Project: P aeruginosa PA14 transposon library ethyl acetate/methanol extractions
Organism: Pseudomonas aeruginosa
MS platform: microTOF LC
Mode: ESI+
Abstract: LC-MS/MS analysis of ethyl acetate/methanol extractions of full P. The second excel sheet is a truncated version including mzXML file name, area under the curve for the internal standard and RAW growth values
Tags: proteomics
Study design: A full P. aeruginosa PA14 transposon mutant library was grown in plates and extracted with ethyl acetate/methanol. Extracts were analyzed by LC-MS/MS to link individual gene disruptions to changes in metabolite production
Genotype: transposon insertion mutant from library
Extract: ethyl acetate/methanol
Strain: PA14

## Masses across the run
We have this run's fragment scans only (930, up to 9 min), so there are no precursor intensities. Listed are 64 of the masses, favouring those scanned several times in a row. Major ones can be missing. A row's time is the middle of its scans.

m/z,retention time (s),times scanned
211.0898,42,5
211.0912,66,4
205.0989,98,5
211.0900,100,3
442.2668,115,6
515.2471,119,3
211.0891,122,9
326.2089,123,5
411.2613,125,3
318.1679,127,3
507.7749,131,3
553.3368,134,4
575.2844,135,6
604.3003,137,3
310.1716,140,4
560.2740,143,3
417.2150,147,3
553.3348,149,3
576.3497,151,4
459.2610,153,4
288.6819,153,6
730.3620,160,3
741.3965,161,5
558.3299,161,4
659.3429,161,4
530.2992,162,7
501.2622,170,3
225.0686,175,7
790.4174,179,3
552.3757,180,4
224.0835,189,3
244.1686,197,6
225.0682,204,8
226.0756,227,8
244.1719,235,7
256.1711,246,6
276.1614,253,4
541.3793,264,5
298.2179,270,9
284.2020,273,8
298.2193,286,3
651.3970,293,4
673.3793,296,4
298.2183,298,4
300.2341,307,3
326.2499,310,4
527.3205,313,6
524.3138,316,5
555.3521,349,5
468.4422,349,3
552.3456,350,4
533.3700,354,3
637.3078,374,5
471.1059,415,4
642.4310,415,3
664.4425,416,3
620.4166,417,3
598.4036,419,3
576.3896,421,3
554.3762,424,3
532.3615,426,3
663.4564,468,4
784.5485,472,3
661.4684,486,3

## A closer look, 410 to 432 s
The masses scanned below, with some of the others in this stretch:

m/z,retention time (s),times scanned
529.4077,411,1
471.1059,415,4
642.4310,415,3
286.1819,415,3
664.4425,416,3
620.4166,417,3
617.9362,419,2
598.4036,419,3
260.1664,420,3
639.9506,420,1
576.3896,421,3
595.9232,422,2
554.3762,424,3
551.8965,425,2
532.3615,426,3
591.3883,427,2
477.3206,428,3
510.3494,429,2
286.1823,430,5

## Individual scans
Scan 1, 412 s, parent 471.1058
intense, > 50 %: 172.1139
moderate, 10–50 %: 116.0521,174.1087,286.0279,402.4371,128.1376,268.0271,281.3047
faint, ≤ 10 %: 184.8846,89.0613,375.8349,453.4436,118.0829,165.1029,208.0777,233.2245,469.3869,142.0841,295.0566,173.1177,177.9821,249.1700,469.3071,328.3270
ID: Tentative composition C26H16N4NaO4+. This ion alone may not settle the call. Much of the strong signal is not assigned to this ion.

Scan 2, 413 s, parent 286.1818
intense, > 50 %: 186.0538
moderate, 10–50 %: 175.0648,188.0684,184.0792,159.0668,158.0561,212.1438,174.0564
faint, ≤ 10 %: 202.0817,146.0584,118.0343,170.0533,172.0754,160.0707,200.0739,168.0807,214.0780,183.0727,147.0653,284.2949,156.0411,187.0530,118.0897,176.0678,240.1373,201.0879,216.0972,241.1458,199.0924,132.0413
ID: Tentative composition C18H24NO2+.
Assigned peaks: 146.0584 C9H8NO+; 168.0807 C12H10N+; 172.0754 C11H10NO+; 174.0564 C10H8NO2+; 186.0538 C11H8NO2+; 188.0684 C11H10NO2+ loss of C7H14; 212.1438 C15H18N+ loss of C3H6O2; 240.1373 C16H18NO+ loss of C2H6O
Possible structures for C18H23NO2 [M+H]+ (probability): CCCCCC=CCc1c(C)c(O)c2ccccc2[n+]1[O-], p=0.20; 1-hydroxy-2-(non-1-en-1-yl)quinolin-4-one, CCCCCCCC=Cc1cc(=O)c2ccccc2n1O, p=0.06; not listed, p=0.74

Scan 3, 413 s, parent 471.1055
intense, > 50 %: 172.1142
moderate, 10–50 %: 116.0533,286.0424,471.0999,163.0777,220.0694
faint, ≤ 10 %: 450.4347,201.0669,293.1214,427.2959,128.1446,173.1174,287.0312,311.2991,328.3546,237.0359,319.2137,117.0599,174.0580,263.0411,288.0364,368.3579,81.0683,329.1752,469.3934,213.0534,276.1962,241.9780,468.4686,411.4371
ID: Tentative composition C26H16N4NaO4+. This ion alone may not settle the call. Much of the strong signal is not assigned to this ion.

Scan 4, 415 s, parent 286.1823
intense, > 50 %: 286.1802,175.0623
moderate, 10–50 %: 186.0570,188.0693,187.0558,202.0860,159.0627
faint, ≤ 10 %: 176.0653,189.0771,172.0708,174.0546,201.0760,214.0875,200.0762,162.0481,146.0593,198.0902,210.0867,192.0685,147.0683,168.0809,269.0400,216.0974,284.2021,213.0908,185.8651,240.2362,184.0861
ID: Probably not a sample metabolite as such: calcium adduct ion, CaC15H29NNa+.

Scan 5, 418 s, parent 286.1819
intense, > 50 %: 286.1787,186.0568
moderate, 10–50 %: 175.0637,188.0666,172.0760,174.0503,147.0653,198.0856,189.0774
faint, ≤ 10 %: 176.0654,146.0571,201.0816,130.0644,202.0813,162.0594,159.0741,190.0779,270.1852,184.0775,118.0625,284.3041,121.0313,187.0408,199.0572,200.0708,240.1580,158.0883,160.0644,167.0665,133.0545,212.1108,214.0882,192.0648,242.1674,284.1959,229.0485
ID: Probably not a sample metabolite as such: calcium adduct ion, CaC15H29NNa+.

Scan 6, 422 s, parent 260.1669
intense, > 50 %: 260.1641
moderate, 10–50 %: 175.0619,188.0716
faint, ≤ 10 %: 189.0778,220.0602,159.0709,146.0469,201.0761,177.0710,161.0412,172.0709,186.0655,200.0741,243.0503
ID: Tentative composition C16H22NO2+.
Assigned peaks: 188.0716 C11H10NO2+ loss of C5H12; 260.1641 precursor
Possible structures for C16H21NO2 [M+H]+ (probability): 2-heptyl-3-hydroxy-4(1H)-Quinolone, CCCCCCCc1nc2ccccc2c(O)c1O, p=0.23; not listed, p=0.77

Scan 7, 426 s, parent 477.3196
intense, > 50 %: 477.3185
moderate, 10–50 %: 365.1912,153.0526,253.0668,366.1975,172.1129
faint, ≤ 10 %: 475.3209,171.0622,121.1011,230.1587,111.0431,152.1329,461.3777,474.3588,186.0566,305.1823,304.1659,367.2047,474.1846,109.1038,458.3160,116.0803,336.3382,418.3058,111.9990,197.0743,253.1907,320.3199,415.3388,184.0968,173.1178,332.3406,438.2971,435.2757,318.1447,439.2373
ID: Ion C26H46NaO6+, likely [M+Na]+ of C26H46O6; structure open. This scan alone may not settle the call.
Assigned peaks: 121.1011 C9H13+; 153.0526 C6H10NaO3+; 171.0622 C6H12NaO4+; 365.1912 C18H30NaO6+; 367.2047 C18H32NaO6+; 435.2757 C23H40NaO6+ loss of C3H6; 477.3185 precursor

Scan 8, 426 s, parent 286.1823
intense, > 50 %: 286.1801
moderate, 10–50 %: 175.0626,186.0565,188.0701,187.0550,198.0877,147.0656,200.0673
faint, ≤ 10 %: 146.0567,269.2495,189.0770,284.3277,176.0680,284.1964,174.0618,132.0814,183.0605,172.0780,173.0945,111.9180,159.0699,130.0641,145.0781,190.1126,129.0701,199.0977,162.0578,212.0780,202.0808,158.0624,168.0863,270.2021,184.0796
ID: Probably not a sample metabolite as such: calcium adduct ion, CaC15H29NNa+.

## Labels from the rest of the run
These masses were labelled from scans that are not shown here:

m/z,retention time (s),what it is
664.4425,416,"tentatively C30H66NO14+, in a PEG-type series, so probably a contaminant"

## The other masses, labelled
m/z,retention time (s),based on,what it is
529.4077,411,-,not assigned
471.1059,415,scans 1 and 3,tentatively C26H16N4NaO4+ (the spectrum may be mixed)
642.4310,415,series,"probably an ethoxylated polymer, one of a series 44.026 Da apart in neutral mass"
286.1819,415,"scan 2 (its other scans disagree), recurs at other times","tentatively C18H24NO2+ (perhaps background, or a peak's tail)"
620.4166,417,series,"probably an ethoxylated polymer, one of a series 44.026 Da apart in neutral mass"
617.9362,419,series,"probably an ethoxylated polymer, one of a series 44.026 Da apart in neutral mass"
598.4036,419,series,"probably an ethoxylated polymer, one of a series 44.026 Da apart in neutral mass"
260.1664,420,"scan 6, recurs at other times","tentatively C16H22NO2+ (perhaps background, or a peak's tail)"
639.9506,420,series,"probably an ethoxylated polymer, one of a series 44.026 Da apart in neutral mass"
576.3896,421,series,"probably an ethoxylated polymer, one of a series 44.026 Da apart in neutral mass"
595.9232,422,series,"probably an ethoxylated polymer, one of a series 44.026 Da apart in neutral mass"
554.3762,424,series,"probably an ethoxylated polymer, one of a series 44.026 Da apart in neutral mass"
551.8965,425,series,"probably an ethoxylated polymer, one of a series 44.026 Da apart in neutral mass"
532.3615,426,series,"probably an ethoxylated polymer, one of a series 44.026 Da apart in neutral mass"
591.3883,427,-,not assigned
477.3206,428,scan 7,probably C26H46O6 [M+Na]+
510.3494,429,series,"probably an ethoxylated polymer, one of a series 44.026 Da apart in neutral mass"
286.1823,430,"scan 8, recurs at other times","probably a calcium adduct ion (perhaps background, or a peak's tail)"